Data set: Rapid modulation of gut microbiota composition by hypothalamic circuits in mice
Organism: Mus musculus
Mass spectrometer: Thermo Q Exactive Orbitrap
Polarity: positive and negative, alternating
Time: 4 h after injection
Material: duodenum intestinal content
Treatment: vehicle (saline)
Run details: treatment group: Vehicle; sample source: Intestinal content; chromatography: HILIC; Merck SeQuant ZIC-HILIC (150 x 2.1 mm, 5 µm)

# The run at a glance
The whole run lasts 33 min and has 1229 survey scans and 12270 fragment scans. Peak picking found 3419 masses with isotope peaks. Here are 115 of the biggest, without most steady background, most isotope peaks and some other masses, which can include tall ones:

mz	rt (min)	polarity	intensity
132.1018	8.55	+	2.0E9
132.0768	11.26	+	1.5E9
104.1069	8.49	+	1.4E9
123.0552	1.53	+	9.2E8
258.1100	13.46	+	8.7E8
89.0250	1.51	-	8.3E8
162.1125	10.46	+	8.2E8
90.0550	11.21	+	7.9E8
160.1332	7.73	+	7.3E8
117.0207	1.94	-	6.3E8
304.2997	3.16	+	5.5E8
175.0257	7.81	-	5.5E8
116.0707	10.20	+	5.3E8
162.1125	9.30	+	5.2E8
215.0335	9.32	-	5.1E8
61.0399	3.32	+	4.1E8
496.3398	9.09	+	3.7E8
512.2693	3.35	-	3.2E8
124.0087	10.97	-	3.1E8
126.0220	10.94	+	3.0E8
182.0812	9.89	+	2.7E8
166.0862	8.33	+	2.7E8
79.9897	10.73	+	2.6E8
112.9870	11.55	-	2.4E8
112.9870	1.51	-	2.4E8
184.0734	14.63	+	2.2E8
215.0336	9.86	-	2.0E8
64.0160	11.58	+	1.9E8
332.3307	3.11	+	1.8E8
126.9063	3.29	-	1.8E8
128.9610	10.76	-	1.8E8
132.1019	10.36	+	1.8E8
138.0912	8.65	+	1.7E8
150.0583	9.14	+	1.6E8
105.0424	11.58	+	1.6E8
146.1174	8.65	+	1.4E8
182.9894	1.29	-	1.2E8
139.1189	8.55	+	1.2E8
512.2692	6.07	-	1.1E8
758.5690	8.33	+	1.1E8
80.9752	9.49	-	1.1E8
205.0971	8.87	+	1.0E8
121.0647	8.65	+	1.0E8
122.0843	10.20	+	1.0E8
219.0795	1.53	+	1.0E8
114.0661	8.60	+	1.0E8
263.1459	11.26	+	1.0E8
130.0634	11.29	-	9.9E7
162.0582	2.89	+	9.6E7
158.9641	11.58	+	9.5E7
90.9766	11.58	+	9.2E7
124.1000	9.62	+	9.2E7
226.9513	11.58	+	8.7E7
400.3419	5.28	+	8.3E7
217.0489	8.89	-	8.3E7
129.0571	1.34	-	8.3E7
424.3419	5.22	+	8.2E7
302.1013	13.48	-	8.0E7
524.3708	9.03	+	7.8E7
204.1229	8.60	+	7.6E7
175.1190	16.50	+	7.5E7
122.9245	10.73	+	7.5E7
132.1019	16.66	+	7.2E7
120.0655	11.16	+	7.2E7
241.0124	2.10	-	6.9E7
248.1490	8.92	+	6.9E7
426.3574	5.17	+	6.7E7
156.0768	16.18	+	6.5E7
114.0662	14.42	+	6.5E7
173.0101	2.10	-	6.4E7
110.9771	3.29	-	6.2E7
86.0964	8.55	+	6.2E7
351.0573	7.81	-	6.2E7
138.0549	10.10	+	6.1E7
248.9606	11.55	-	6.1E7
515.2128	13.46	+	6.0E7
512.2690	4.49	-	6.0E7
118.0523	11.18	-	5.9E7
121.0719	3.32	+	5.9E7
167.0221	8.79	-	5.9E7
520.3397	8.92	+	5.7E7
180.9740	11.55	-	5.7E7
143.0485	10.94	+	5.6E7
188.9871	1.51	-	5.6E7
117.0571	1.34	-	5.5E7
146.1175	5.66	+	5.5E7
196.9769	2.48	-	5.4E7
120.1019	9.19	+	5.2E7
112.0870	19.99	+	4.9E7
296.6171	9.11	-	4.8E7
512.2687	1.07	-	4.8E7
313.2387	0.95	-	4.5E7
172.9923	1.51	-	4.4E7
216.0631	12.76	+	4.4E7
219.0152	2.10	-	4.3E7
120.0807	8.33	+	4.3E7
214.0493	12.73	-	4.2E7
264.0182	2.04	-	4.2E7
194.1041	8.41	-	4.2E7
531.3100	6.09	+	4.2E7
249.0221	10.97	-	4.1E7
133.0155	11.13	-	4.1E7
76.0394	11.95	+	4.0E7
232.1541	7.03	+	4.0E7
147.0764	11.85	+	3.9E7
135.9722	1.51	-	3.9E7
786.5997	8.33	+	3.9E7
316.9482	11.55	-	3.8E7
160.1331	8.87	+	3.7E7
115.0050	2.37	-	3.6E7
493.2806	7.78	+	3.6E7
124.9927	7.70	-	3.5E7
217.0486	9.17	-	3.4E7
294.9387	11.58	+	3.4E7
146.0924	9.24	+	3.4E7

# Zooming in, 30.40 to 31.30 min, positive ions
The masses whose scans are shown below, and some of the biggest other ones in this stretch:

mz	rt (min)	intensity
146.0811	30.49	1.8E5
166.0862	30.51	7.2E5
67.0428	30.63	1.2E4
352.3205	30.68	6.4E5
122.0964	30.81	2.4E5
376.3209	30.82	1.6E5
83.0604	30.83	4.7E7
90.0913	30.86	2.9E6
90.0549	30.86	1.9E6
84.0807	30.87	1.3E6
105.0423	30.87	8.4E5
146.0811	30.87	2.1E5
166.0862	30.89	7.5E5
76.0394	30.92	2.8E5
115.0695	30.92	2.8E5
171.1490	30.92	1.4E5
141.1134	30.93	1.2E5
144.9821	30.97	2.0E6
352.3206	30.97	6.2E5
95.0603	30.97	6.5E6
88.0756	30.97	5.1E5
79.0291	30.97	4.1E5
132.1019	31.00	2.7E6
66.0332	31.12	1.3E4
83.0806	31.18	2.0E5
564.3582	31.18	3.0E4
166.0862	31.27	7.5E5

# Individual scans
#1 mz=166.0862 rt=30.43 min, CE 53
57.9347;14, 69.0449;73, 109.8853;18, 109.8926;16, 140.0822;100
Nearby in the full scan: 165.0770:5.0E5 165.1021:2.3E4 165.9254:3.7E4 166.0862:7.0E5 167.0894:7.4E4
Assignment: Best ion formula, uncertain: C9H12NO2+. Much of the strong signal is not assigned to this ion.

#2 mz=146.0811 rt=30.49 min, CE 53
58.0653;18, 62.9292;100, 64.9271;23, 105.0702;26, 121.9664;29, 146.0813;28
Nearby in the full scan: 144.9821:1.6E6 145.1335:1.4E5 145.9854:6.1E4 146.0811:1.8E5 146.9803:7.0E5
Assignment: By mass alone: 58.0653 C3H8N+. Formula: undetermined. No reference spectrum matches.

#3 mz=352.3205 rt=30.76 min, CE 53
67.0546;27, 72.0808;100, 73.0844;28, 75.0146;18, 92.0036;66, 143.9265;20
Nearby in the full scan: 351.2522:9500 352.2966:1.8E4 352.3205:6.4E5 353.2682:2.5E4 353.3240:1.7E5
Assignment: Ion formula C22H42NO2+; adduct and structure open. This scan alone may not settle the call. Much of the strong signal is not assigned to this ion.

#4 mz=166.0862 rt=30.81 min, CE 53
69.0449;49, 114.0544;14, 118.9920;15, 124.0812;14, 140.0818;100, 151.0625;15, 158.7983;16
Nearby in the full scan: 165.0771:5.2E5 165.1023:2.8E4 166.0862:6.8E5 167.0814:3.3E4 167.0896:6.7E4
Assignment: Best ion formula, uncertain: C9H12NO2+.

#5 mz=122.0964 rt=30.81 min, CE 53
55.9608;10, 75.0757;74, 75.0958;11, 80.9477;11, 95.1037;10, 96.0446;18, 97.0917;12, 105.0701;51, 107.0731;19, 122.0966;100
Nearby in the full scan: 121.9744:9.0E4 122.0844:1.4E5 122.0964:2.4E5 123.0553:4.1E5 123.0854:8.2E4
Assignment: Likely formula C8H11N ([M+H]+, ion C8H12N+). The spectrum may be mixed.

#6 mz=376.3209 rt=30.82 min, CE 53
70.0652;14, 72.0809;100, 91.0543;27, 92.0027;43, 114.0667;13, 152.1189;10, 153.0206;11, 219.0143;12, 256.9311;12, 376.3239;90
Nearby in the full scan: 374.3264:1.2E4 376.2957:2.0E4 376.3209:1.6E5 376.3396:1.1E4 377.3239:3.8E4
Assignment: By mass alone: 114.0667 C4H8N3O+, 91.0543 C7H7+, 72.0809 C4H10N+, 70.0652 C4H8N+. Commonly read as 91.0543 (benzyl or tropylium), though other structures fit. Formula: undetermined. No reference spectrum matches.

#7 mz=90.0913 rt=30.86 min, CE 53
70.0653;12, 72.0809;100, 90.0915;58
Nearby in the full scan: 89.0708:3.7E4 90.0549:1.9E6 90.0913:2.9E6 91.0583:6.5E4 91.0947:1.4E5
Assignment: Likely Dimethylethanolamine, CN(C)CCO (C4H11NO, [M+H]+). Estimated probability 0.77. Likely class: Organonitrogen compounds.
Fragment ions:
- 72.0809 = C4H10N+ (H2O lost)
- 90.0915 = precursor
Candidates for C4H11NO [M+H]+, with the chance of each:
- Dimethylethanolamine, CN(C)CCO 0.77
- something else 0.23

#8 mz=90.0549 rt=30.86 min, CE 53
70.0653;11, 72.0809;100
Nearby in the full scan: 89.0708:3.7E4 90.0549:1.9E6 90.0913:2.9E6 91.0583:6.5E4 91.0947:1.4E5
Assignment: Ion formula C3H8NO2+; adduct and structure open. Much of the strong signal is not assigned to this ion. The spectrum may be mixed.

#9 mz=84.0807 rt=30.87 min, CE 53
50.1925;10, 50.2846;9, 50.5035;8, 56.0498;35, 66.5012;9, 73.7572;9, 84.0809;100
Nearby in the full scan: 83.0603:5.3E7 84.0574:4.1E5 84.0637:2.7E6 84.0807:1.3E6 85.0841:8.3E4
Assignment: Ion formula C5H10N+; adduct and structure open. This scan alone may not settle the call. The spectrum may be mixed.

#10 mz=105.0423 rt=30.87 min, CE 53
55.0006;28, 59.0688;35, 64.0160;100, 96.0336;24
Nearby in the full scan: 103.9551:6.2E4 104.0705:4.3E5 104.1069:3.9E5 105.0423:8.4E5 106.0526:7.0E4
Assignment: Best ion formula, uncertain: C4H6N2Na+. Estimated probability 0.51.
Fragment ions:
- 64.0160 = C2H3NNa+ (C2H3N lost)

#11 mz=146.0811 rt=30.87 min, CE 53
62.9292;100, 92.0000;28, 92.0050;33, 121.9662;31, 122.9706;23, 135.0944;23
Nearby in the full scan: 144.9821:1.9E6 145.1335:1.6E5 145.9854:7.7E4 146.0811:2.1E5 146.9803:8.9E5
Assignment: Best ion formula, uncertain: C6H12NO3+. This spectrum alone may not be enough to confirm it. Much of the strong signal is not assigned to this ion.

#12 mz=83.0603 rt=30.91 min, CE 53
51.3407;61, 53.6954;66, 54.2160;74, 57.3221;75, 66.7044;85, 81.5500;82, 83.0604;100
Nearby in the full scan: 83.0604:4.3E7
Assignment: Ion formula C4H7N2+; adduct and structure open. This scan alone may not settle the call. Much of the strong signal is not assigned to this ion.

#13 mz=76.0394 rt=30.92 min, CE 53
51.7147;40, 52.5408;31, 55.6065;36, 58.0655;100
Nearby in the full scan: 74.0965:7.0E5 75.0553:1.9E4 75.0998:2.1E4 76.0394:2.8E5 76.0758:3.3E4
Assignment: Ion formula C2H6NO2+; adduct and structure open. This scan alone may not settle the call. Much of the strong signal is not assigned to this ion.

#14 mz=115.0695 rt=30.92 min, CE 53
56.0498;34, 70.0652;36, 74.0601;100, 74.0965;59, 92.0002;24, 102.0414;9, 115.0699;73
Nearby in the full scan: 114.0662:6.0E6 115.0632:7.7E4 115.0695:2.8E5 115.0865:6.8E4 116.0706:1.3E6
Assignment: Ion formula C4H8N3O+; adduct and structure open. What was isolated is the M+1 isotope of that ion. Estimated probability 0.95.

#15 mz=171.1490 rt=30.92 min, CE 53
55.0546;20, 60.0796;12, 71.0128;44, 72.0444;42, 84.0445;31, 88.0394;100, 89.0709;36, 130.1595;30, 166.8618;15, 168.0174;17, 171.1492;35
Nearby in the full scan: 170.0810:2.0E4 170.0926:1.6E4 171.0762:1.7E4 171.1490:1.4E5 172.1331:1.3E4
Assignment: Ion formula C9H19N2O+; adduct and structure open. This scan alone may not settle the call. Much of the strong signal is not assigned to this ion.

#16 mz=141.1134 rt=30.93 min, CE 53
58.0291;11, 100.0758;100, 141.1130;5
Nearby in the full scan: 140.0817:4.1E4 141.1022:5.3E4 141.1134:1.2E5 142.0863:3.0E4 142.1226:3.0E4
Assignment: Best ion formula, uncertain: C6H13N4+.

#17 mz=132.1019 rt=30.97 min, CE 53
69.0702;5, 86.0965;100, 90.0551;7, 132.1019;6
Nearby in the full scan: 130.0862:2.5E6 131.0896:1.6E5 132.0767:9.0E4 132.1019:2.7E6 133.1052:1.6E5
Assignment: [M+H]+ of C6H13NO2; a weak lead is Leucine, CC(C)CC(N)C(=O)O or something close to it. Estimated probability 0.54. Likely class: Carboxylic acids and derivatives.
Fragment ions:
- 69.0702 = C5H9+ (CH5NO2 lost)
- 86.0965 = C5H12N+ (CH2O2 lost)
- 90.0551 = C3H8NO2+ (C3H6 lost)
- 132.1019 = precursor

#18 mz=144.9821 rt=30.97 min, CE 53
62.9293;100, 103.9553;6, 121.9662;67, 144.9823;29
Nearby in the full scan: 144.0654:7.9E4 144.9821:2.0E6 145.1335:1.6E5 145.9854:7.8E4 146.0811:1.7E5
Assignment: Likely inorganic or metal-containing ion. Estimated probability 0.80.

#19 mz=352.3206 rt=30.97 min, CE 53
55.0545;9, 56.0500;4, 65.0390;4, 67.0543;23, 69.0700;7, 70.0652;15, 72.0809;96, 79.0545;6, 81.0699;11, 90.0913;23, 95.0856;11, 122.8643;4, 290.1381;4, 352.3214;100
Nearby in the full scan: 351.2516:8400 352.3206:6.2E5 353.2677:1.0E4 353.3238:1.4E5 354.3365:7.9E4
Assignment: [M+H]+ of C22H41NO2; a weak lead is 2-(dimethylamino)ethyl (9Z,12Z)-octadeca-9,12-dienoate, CCCCCC=CCC=CCCCCCCCC(=O)OCCN(C)C or something close to it. Estimated probability 0.56. Likely class: Fatty Acyls.
Fragment ions:
- 55.0545 = C4H7+
- 56.0500 = C3H6N+
- 65.0390 = C5H5+
- 67.0543 = C5H7+
- 69.0700 = C5H9+
- 70.0652 = C4H8N+
- 72.0809 = C4H10N+
- 79.0545 = C6H7+
- 81.0699 = C6H9+
- 90.0913 = C4H12NO+
- 95.0856 = C7H11+
- 352.3214 = precursor

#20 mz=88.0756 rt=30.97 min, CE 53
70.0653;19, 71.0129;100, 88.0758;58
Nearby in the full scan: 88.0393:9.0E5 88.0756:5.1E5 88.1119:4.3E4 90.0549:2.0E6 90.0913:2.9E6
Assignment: Likely formula C4H9NO ([M+H]+, ion C4H10NO+). The spectrum may be mixed.

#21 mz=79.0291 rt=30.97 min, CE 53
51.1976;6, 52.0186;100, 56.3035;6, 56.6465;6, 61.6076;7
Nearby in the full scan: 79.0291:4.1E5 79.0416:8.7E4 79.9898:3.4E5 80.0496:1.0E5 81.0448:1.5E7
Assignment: Likely formula C4H2N2 ([M+H]+, ion C4H3N2+). This scan alone may not settle the call. Estimated probability 0.89.
Fragment ions:
- 52.0186 = C3H2N+ (HCN lost)

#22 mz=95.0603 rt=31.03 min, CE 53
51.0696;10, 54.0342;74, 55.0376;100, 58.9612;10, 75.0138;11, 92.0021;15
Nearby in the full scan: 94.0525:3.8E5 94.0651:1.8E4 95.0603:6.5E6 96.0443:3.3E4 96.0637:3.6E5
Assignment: Ion formula C5H7N2+; adduct and structure open. Much of the strong signal is not assigned to this ion.

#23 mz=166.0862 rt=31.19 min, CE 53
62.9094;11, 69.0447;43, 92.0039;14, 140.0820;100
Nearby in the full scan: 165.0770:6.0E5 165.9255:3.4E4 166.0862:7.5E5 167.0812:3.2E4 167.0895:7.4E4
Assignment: Best ion formula, uncertain: C9H12NO2+.

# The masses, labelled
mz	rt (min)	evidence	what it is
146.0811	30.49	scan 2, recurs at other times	unknown (perhaps background, or a peak's tail)
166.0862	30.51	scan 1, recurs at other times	tentatively C9H12NO2+ (the spectrum may be mixed) (perhaps background, or a peak's tail)
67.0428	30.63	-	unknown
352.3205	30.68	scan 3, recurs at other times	probably C22H42NO2+ (the spectrum may be mixed) (perhaps background, or a peak's tail)
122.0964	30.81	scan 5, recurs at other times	probably C8H11N [M+H]+ (the spectrum may be mixed) (perhaps background, or a peak's tail)
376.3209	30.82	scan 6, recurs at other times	unknown (perhaps background, or a peak's tail)
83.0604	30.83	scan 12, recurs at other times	probably C4H7N2+ (the spectrum may be mixed) (perhaps background, or a peak's tail)
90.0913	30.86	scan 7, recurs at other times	likely Dimethylethanolamine, C4H11NO [M+H]+ (perhaps background, or a peak's tail)
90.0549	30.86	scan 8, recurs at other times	probably C3H8NO2+ (the spectrum may be mixed) (perhaps background, or a peak's tail)
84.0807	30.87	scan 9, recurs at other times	probably C5H10N+ (the spectrum may be mixed) (perhaps background, or a peak's tail)
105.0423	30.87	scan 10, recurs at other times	tentatively C4H6N2Na+ (perhaps background, or a peak's tail)
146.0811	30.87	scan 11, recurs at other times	tentatively C6H12NO3+ (the spectrum may be mixed) (perhaps background, or a peak's tail)
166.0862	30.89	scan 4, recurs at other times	tentatively C9H12NO2+ (perhaps background, or a peak's tail)
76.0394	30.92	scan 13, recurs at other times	probably C2H6NO2+ (the spectrum may be mixed) (perhaps background, or a peak's tail)
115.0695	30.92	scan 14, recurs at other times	perhaps an isotope peak of C4H8N3O+ (perhaps background, or a peak's tail)
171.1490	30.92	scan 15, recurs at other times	probably C9H19N2O+ (the spectrum may be mixed) (perhaps background, or a peak's tail)
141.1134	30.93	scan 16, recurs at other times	tentatively C6H13N4+ (perhaps background, or a peak's tail)
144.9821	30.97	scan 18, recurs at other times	probably an inorganic or metal-containing ion (perhaps background, or a peak's tail)
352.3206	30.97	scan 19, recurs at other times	tentatively 2-(dimethylamino)ethyl (9Z,12Z)-octadeca-9,12-dienoate or an isomer, C22H41NO2 [M+H]+ (perhaps background, or a peak's tail)
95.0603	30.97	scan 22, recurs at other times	probably C5H7N2+ (the spectrum may be mixed) (perhaps background, or a peak's tail)
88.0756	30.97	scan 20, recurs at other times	probably C4H9NO [M+H]+ (the spectrum may be mixed) (perhaps background, or a peak's tail)
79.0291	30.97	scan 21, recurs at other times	probably C4H2N2 [M+H]+ (perhaps background, or a peak's tail)
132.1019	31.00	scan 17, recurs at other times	tentatively Leucine or an isomer, C6H13NO2 [M+H]+ (perhaps background, or a peak's tail)
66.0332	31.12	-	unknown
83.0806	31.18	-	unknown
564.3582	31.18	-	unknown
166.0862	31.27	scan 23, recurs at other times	tentatively C9H12NO2+ (perhaps background, or a peak's tail)